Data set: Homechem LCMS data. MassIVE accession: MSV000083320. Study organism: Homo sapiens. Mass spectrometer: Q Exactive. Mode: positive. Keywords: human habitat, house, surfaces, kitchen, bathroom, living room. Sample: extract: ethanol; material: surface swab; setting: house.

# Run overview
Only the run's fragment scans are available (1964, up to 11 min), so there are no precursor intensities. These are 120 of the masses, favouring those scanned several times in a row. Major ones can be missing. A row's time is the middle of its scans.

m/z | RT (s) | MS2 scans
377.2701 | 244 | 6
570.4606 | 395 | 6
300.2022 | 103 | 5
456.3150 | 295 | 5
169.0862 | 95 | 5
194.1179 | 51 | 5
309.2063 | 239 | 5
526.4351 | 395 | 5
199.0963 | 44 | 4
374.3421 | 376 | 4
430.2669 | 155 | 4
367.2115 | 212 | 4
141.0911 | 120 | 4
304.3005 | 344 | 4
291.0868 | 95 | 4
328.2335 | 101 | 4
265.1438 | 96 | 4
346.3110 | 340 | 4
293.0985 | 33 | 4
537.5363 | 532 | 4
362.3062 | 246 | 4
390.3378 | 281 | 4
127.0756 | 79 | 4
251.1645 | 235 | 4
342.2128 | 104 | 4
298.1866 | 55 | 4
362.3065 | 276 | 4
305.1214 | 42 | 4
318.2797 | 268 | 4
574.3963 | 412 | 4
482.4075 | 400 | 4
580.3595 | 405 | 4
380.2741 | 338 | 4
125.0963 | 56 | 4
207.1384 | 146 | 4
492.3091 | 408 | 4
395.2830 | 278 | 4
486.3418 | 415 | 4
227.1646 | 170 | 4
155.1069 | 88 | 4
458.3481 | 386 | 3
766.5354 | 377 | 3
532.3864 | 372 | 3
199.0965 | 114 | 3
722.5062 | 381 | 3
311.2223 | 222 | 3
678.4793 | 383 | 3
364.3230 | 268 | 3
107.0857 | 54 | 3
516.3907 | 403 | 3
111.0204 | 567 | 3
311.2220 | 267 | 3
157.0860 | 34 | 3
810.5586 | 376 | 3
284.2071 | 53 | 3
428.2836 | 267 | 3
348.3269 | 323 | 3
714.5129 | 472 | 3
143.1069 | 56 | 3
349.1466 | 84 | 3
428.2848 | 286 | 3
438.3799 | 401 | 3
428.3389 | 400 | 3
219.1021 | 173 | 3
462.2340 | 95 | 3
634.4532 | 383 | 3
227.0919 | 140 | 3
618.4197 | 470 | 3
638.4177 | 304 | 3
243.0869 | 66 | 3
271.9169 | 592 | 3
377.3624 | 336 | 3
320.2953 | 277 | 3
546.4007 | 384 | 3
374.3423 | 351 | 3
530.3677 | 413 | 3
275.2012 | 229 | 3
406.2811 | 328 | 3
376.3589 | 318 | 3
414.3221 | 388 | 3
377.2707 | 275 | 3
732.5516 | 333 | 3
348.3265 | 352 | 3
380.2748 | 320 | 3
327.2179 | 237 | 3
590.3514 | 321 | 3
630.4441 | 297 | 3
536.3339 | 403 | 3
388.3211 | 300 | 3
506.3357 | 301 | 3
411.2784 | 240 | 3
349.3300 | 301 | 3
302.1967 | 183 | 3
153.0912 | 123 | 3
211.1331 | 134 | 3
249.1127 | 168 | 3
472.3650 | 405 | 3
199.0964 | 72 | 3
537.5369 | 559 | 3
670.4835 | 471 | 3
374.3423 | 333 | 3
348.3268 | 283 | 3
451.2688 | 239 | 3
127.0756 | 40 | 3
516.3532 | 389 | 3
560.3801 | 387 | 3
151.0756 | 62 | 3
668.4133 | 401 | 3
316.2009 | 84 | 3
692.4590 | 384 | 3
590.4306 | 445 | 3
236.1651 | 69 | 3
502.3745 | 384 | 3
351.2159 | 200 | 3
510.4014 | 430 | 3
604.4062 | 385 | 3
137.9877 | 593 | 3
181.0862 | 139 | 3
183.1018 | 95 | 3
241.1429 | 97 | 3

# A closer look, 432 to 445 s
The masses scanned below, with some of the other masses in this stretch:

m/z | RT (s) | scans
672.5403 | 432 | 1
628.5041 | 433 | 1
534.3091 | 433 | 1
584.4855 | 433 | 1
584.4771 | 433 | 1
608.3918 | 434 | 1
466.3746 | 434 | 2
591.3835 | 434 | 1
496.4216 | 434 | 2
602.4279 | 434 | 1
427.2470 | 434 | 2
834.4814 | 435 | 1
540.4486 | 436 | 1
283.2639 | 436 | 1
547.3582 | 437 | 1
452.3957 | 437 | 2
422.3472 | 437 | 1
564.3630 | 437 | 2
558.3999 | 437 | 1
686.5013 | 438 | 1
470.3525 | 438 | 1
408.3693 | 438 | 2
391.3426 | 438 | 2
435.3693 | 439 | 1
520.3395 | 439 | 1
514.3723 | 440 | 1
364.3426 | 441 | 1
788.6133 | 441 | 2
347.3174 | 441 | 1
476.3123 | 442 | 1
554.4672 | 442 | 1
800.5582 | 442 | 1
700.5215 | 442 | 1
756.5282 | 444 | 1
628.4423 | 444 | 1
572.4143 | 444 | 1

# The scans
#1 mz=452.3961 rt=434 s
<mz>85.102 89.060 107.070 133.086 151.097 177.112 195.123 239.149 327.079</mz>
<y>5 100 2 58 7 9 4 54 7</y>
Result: [M+NH4]+ of C24H50O6; probably CCCCCCCCCCCCCCOCCOCCOCCOCCOCCO or a near isomer. Confidence 0.74. Likely class: Organooxygen compounds.
Assigned peaks: m/z 85.102 C6H13+; m/z 151.097 C6H15O4+; m/z 195.123 C8H19O5+; m/z 239.149 C10H23O6+

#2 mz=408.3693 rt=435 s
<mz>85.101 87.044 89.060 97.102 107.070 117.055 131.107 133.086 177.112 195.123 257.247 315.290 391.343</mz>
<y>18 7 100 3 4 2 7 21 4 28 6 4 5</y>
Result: Tentatively 2-[2-[2-(2-tetradecoxyethoxy)ethoxy]ethoxy]ethanol, CCCCCCCCCCCCCCOCCOCCOCCOCCO or a related isomer (C22H46O5, [M+NH4]+). Confidence 0.62.
Assigned peaks: m/z 85.101 C6H13+; m/z 87.044 C4H7O2+; m/z 107.070 C4H11O3+; m/z 131.107 C7H15O2+; m/z 195.123 C8H19O5+; m/z 315.290 C19H39O3+; m/z 391.343 C22H47O5+ (loss of NH3)

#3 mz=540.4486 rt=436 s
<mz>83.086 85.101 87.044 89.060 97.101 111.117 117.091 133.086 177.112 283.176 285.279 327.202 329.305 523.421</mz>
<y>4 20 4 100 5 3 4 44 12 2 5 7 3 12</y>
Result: Tentatively CCCCCCCCCCCCCCOCCOCCOCCOCCOCCOCCOCCO or a related isomer (C28H58O8, [M+NH4]+). Confidence 0.53.
Assigned peaks: m/z 85.101 C6H13+; m/z 87.044 C4H7O2+; m/z 97.101 C7H13+; m/z 285.279 C18H37O2+; m/z 327.202 C14H31O8+; m/z 523.421 C28H59O8+ (loss of NH3)

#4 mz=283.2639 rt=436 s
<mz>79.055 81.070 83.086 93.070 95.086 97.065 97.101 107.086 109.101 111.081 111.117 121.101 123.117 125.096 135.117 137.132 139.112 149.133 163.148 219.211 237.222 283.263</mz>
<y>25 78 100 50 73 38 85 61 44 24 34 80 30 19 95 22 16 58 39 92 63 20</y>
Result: [M+H]+ of C18H34O2. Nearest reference: FA 18:1; the fit is partial.
Assigned peaks: m/z 79.055 C6H7+; m/z 81.070 C6H9+; m/z 83.086 C6H11+; m/z 93.070 C7H9+; m/z 95.086 C7H11+; m/z 97.065 C6H9O+; m/z 97.101 C7H13+; m/z 107.086 C8H11+; m/z 109.101 C8H13+; m/z 111.081 C7H11O+; m/z 111.117 C8H15+; m/z 121.101 C9H13+; m/z 123.117 C9H15+; m/z 125.096 C8H13O+; m/z 135.117 C10H15+; m/z 137.132 C10H17+; m/z 139.112 C9H15O+; m/z 149.133 C11H17+; m/z 219.211 C16H27+; m/z 283.263 precursor

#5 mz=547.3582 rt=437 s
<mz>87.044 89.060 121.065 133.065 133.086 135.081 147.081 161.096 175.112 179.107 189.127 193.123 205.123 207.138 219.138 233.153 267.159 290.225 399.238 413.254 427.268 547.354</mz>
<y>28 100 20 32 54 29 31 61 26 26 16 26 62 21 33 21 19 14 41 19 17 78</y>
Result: Small ions: 135.081 C9H11O+, 133.086 C6H13O3+, 121.065 C8H9O+, 89.060 C4H9O2+, 87.044 C4H7O2+. Formula candidates: C27H51N2O9+ 0.13.

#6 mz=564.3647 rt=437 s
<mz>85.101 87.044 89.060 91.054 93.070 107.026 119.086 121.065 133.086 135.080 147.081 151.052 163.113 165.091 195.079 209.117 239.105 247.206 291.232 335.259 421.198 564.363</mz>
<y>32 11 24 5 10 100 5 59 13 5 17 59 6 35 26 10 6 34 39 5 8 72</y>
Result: Small ions: 163.113 C11H15O+, 133.086 C6H13O3+, 121.065 C8H9O+, 119.086 C9H11+, 93.070 C7H9+, 91.054 C7H7+, 89.060 C4H9O2+, 87.044 C4H7O2+, 85.101 C6H13+. Formula candidates: C28H55NO8P+ 0.19.

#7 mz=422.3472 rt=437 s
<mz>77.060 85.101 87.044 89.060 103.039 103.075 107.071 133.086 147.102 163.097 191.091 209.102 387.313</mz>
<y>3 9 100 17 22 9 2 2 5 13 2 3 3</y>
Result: Likely formula C22H44O6 ([M+NH4]+, ion C22H48NO6+). Confidence 0.86.
Ranked candidates for C22H44O6 [M+NH4]+: 2-[2-[2-(2-dodecoxyethoxy)ethoxy]ethoxy]ethyl acetate, CCCCCCCCCCCCOCCOCCOCCOCCOC(C)=O 0.23; methyl 3-[2-[2-(2-dodecoxyethoxy)ethoxy]ethoxy]propanoate, CCCCCCCCCCCCOCCOCCOCCOCCC(=O)OC 0.14; none of these 0.63
Assigned peaks: m/z 85.101 C6H13+; m/z 87.044 C4H7O2+; m/z 103.039 C4H7O3+; m/z 103.075 C5H11O2+; m/z 147.102 C7H15O3+; m/z 163.097 C7H15O4+

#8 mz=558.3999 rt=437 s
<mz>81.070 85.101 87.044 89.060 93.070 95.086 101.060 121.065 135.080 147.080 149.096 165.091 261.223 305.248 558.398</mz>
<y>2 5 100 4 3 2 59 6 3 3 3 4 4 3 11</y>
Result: Tentative composition C30H56NO8+. This ion alone may not settle the call. Confidence 0.57.
Assigned peaks: m/z 85.101 C6H13+; m/z 87.044 C4H7O2+; m/z 101.060 C5H9O2+; m/z 121.065 C8H9O+; m/z 261.223 C18H29O+; m/z 558.398 precursor

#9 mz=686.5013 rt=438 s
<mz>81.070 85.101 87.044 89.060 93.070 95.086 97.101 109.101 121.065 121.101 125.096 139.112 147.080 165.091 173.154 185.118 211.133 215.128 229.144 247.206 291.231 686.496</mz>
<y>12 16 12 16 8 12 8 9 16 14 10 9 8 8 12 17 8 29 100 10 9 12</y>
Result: Formula candidates: C41H68NO7+ 0.75. The first would be C41H67NO7 as [M+H]+. Under C41H68NO7+: assigned product ions: 291.231 C19H31O2+, 247.206 C17H27O+, 229.144 C12H21O4+, 215.128 C11H19O4+, 211.133 C12H19O3+, 185.118 C10H17O3+, 173.154 C10H21O2+, 165.091 C10H13O2+, 147.080 C10H11O+, 139.112 C9H15O+, 125.096 C8H13O+, 121.101 C9H13+, 121.065 C8H9O+, 109.101 C8H13+, 97.101 C7H13+, 95.086 C7H11+, 93.070 C7H9+, 87.044 C4H7O2+, 85.101 C6H13+, 81.070 C6H9+.

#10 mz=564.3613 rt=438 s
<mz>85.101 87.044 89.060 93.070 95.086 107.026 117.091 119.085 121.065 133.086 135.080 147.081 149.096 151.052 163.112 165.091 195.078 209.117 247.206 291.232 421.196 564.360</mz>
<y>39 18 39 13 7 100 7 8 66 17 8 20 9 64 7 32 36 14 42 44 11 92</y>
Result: Small ions: 149.096 C10H13O+, 121.065 C8H9O+, 119.085 C9H11+, 95.086 C7H11+, 93.070 C7H9+, 89.060 C4H9O2+, 87.044 C4H7O2+, 85.101 C6H13+.

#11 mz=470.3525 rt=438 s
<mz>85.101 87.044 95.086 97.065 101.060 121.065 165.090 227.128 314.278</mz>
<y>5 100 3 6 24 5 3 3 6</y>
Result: Small ions: 121.065 C8H9O+, 101.060 C5H9O2+, 97.065 C6H9O+, 87.044 C4H7O2+.

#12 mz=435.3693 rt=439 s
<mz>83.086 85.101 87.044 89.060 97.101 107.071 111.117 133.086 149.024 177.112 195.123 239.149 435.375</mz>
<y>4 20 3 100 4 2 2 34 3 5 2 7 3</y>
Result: Comes out with scan 1, and the two masses fit one molecule, C24H50O6, as [M+NH4]+ there and [M+H]+ here. Tentatively CCCCCCCCCCCCCCOCCOCCOCCOCCOCCO or a related isomer (C24H50O6, [M+H]+). Confidence 0.57.
Assigned peaks: m/z 83.086 C6H11+; m/z 85.101 C6H13+; m/z 97.101 C7H13+; m/z 239.149 C10H23O6+

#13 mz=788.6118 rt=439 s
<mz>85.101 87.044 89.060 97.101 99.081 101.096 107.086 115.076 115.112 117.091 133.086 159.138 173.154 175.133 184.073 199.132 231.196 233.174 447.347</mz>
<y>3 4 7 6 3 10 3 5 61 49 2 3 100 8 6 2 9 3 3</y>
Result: Likely formula C40H82O13 ([M+NH4]+, ion C40H86NO13+). Confidence 0.88.
Ranked candidates for C40H82O13 [M+NH4]+: CCCCOCC(C)OCC(C)OCC(C)OCC(C)OCC(C)OCC(C)OCC(C)OCC(C)OCC(C)OCC(C)OCC(C)OCC(C)O 0.49; CCCCOC(C)COC(C)COC(C)COC(C)COC(C)COC(C)COC(C)COC(C)COC(C)COC(C)COC(C)COC(C)CO 0.15; none of these 0.36
Assigned peaks: m/z 87.044 C4H7O2+; m/z 89.060 C4H9O2+; m/z 97.101 C7H13+; m/z 101.096 C6H13O+; m/z 115.076 C6H11O2+; m/z 115.112 C7H15O+; m/z 117.091 C6H13O2+; m/z 173.154 C10H21O2+; m/z 175.133 C9H19O3+; m/z 231.196 C13H27O3+

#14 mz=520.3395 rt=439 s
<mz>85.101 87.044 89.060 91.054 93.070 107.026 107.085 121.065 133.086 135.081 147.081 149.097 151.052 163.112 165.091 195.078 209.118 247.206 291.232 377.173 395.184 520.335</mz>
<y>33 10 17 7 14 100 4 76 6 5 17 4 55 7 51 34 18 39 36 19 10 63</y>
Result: Small ions: 135.081 C9H11O+, 133.086 C6H13O3+, 121.065 C8H9O+, 93.070 C7H9+, 91.054 C7H7+, 89.060 C4H9O2+, 87.044 C4H7O2+, 85.101 C6H13+. Formula candidates: C26H51NO7P+ 0.45.

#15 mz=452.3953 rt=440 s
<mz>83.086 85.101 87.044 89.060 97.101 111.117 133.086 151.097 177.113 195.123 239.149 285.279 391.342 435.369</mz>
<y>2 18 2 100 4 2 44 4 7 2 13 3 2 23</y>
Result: Tentatively CCCCCCCCCCCCCCOCCOCCOCCOCCOCCO or a related isomer (C24H50O6, [M+NH4]+). Confidence 0.54.
Assigned peaks: m/z 85.101 C6H13+; m/z 239.149 C10H23O6+; m/z 435.369 C24H51O6+ (loss of NH3)

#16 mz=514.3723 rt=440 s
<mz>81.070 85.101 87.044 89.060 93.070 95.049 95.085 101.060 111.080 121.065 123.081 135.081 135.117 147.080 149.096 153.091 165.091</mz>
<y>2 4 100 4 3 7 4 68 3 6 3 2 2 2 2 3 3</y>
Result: Small ions: 121.065 C8H9O+, 101.060 C5H9O2+, 95.049 C6H7O+, 87.044 C4H7O2+. Formula candidates: C28H52NO7+ 0.29.

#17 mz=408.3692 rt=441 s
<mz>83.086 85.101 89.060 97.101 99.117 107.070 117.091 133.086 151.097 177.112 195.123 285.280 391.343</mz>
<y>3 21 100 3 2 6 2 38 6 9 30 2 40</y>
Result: Tentatively 2-[2-[2-(2-tetradecoxyethoxy)ethoxy]ethoxy]ethanol, CCCCCCCCCCCCCCOCCOCCOCCOCCO or a related isomer (C22H46O5, [M+NH4]+). Confidence 0.69. Likely class: Organooxygen compounds.
Assigned peaks: m/z 85.101 C6H13+; m/z 107.070 C4H11O3+; m/z 151.097 C6H15O4+; m/z 195.123 C8H19O5+; m/z 391.343 C22H47O5+ (loss of NH3)

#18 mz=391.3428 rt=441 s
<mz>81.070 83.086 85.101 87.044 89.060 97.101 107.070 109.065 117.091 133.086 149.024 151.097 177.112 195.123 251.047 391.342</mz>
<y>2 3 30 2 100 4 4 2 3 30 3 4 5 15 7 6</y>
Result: Elutes with scan 2, and together they fit one molecule, C22H46O5, as [M+NH4]+ there and [M+H]+ here. The ion is then C22H47O5+.
Assigned peaks: m/z 85.101 C6H13+; m/z 97.101 C7H13+; m/z 107.070 C4H11O3+; m/z 195.123 C8H19O5+; m/z 391.342 precursor

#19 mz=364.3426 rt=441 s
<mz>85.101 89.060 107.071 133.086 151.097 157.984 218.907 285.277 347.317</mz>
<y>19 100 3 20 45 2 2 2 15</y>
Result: Tentatively 2-[2-(2-tetradecoxyethoxy)ethoxy]ethanol, CCCCCCCCCCCCCCOCCOCCOCCO or a related isomer (C20H42O4, [M+NH4]+). Confidence 0.61. Likely class: Organooxygen compounds.
Assigned peaks: m/z 85.101 C6H13+; m/z 151.097 C6H15O4+; m/z 347.317 C20H43O4+ (loss of NH3)

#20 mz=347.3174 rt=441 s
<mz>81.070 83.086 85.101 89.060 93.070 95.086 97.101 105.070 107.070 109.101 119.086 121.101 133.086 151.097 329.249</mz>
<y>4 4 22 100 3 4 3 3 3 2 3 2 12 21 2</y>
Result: Elutes with scan 19, and the two masses fit one molecule, C20H42O4, as [M+NH4]+ there and [M+H]+ here. The ion is then C20H43O4+.
Assigned peaks: m/z 85.101 C6H13+; m/z 97.101 C7H13+; m/z 107.070 C4H11O3+; m/z 151.097 C6H15O4+

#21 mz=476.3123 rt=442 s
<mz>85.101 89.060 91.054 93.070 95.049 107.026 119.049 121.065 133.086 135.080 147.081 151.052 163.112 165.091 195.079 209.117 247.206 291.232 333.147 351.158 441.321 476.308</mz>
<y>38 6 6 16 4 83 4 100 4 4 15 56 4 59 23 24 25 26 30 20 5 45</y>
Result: Small ions: 121.065 C8H9O+, 93.070 C7H9+, 91.054 C7H7+, 89.060 C4H9O2+, 85.101 C6H13+. Formula candidates: C24H47NO6P+ 0.22; C22H48NNaO6P+ 0.21.

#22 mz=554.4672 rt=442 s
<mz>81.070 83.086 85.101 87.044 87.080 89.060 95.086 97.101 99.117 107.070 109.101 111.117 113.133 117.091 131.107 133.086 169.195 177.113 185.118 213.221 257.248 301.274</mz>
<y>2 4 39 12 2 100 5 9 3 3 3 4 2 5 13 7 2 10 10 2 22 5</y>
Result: Likely formula C29H60O8 ([M+NH4]+, ion C29H64NO8+). Confidence 0.98. Likely class: Organooxygen compounds.
Assigned peaks: m/z 85.101 C6H13+; m/z 87.044 C4H7O2+; m/z 95.086 C7H11+; m/z 97.101 C7H13+; m/z 111.117 C8H15+; m/z 117.091 C6H13O2+; m/z 131.107 C7H15O2+; m/z 185.118 C10H17O3+; m/z 257.248 C16H33O2+; m/z 301.274 C18H37O3+

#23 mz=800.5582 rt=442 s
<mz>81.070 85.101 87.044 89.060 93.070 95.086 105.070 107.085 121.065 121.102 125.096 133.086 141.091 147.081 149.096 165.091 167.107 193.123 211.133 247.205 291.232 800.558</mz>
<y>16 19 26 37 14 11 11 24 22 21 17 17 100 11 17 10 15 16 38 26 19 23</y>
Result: Small ions: 149.096 C10H13O+, 141.091 C8H13O2+, 125.096 C8H13O+, 121.102 C9H13+, 121.065 C8H9O+, 107.085 C8H11+, 105.070 C8H9+, 95.086 C7H11+, 93.070 C7H9+, 89.060 C4H9O2+, 87.044 C4H7O2+, 85.101 C6H13+, 81.070 C6H9+.

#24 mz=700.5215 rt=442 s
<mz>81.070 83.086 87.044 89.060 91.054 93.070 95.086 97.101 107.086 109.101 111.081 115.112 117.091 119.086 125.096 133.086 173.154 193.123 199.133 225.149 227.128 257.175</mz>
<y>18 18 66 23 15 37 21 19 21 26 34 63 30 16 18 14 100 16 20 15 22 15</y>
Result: Likely formula C35H70O12 ([M+NH4]+, ion C35H74NO12+). This scan alone may not settle the call. Confidence 0.80.
Assigned peaks: m/z 81.070 C6H9+; m/z 83.086 C6H11+; m/z 87.044 C4H7O2+; m/z 89.060 C4H9O2+; m/z 91.054 C7H7+; m/z 93.070 C7H9+; m/z 95.086 C7H11+; m/z 97.101 C7H13+; m/z 107.086 C8H11+; m/z 109.101 C8H13+; m/z 111.081 C7H11O+; m/z 115.112 C7H15O+; m/z 117.091 C6H13O2+; m/z 119.086 C9H11+; m/z 125.096 C8H13O+; m/z 133.086 C6H13O3+; m/z 173.154 C10H21O2+; m/z 193.123 C12H17O2+; m/z 199.133 C11H19O3+; m/z 225.149 C13H21O3+; m/z 227.128 C12H19O4+; m/z 257.175 C14H25O4+

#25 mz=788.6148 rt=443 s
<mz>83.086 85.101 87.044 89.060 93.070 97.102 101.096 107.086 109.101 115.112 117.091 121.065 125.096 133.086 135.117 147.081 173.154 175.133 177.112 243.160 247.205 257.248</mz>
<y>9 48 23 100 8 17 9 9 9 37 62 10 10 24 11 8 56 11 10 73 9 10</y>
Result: Likely formula C40H82O13 ([M+NH4]+, ion C40H86NO13+). This scan alone may not settle the call. Confidence 0.82.
Ranked candidates for C40H82O13 [M+NH4]+: CCCCCCCCCCCCCCCCOCCOCCOCCOCCOCCOCCOCCOCCOCCOCCOCCOCCO 0.31; CCCCCCCCC(CCCCCC)COCCOCCOCCOCCOCCOCCOCCOCCOCCOCCOCCOCCO 0.04; CCCCCCCCCCCCC(CC)COCCOCCOCCOCCOCCOCCOCCOCCOCCOCCOCCOCCO 0.03; none of these 0.62
Assigned peaks: m/z 83.086 C6H11+; m/z 85.101 C6H13+; m/z 87.044 C4H7O2+; m/z 89.060 C4H9O2+; m/z 93.070 C7H9+; m/z 97.102 C7H13+; m/z 101.096 C6H13O+; m/z 107.086 C8H11+; m/z 109.101 C8H13+; m/z 115.112 C7H15O+; m/z 117.091 C6H13O2+; m/z 121.065 C8H9O+; m/z 125.096 C8H13O+; m/z 133.086 C6H13O3+; m/z 135.117 C10H15+; m/z 147.081 C10H11O+; m/z 173.154 C10H21O2+; m/z 175.133 C9H19O3+; m/z 177.112 C8H17O4+; m/z 243.160 C13H23O4+; m/z 247.205 C17H27O+; m/z 257.248 C16H33O2+

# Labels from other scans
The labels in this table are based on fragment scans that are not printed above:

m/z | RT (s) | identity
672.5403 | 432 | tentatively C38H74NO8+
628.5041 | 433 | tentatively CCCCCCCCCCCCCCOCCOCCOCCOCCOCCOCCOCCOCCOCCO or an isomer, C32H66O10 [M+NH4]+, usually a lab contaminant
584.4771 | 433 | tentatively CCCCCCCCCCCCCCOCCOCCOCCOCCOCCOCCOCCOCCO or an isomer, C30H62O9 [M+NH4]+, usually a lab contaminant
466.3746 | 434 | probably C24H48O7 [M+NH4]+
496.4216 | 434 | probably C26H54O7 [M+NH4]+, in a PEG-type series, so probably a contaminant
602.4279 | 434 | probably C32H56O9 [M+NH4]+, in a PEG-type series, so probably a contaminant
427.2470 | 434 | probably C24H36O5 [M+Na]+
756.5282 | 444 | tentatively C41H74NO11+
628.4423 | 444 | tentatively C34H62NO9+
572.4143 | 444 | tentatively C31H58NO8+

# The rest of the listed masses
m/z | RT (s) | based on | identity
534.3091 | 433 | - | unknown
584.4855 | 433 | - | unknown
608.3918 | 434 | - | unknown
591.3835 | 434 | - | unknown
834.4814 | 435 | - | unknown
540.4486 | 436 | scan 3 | tentatively CCCCCCCCCCCCCCOCCOCCOCCOCCOCCOCCOCCO or an isomer, C28H58O8 [M+NH4]+, usually a lab contaminant
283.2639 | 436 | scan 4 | tentatively FA 18:1 or an isomer, C18H34O2 [M+H]+
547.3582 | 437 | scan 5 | unknown
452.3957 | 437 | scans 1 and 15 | likely CCCCCCCCCCCCCCOCCOCCOCCOCCOCCO or an isomer, C24H50O6 [M+NH4]+, usually a lab contaminant
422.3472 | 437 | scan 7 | probably C22H44O6 [M+NH4]+
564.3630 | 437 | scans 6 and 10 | unknown
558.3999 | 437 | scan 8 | tentatively C30H56NO8+, in a PEG-type series, so probably a contaminant
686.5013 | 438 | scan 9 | unknown
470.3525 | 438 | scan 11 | unknown
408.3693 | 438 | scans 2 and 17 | tentatively 2-[2-[2-(2-tetradecoxyethoxy)ethoxy]ethoxy]ethanol or an isomer, C22H46O5 [M+NH4]+, usually a lab contaminant
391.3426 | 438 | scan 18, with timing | probably [M+H]+ of the molecule that gives 408.3693 (C22H46O5), usually a lab contaminant
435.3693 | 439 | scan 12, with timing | probably [M+H]+ of the molecule that gives 452.3957 (likely CCCCCCCCCCCCCCOCCOCCOCCOCCOCCO or an isomer), usually a lab contaminant
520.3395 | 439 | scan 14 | unknown
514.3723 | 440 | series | likely a PEG-type polymer or detergent, one of a series with steps of C2H4O
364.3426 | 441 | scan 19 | tentatively 2-[2-(2-tetradecoxyethoxy)ethoxy]ethanol or an isomer, C20H42O4 [M+NH4]+, usually a lab contaminant
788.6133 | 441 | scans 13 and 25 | probably C40H82O13 [M+NH4]+
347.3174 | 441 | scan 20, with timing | probably [M+H]+ of the molecule that gives 364.3426 (tentatively 2-[2-(2-tetradecoxyethoxy)ethoxy]ethanol or an isomer), usually a lab contaminant
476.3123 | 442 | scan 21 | unknown
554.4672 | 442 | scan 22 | probably C29H60O8 [M+NH4]+
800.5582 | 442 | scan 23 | unknown
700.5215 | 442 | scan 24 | probably C35H70O12 [M+NH4]+

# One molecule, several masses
- At 437 s, 2 masses probably come from one molecule, likely CCCCCCCCCCCCCCOCCOCCOCCOCCOCCO or an isomer (C24H50O6), usually a lab contaminant: 452.3957 [M+NH4]+ and 435.3693 [M+H]+.
- At 438 s, 2 masses probably come from one molecule, tentatively 2-[2-[2-(2-tetradecoxyethoxy)ethoxy]ethoxy]ethanol or an isomer (C22H46O5), usually a lab contaminant: 408.3693 [M+NH4]+ and 391.3426 [M+H]+.
- At 441 s, 2 masses probably come from one molecule, tentatively 2-[2-(2-tetradecoxyethoxy)ethoxy]ethanol or an isomer (C20H42O4), usually a lab contaminant: 364.3426 [M+NH4]+ and 347.3174 [M+H]+.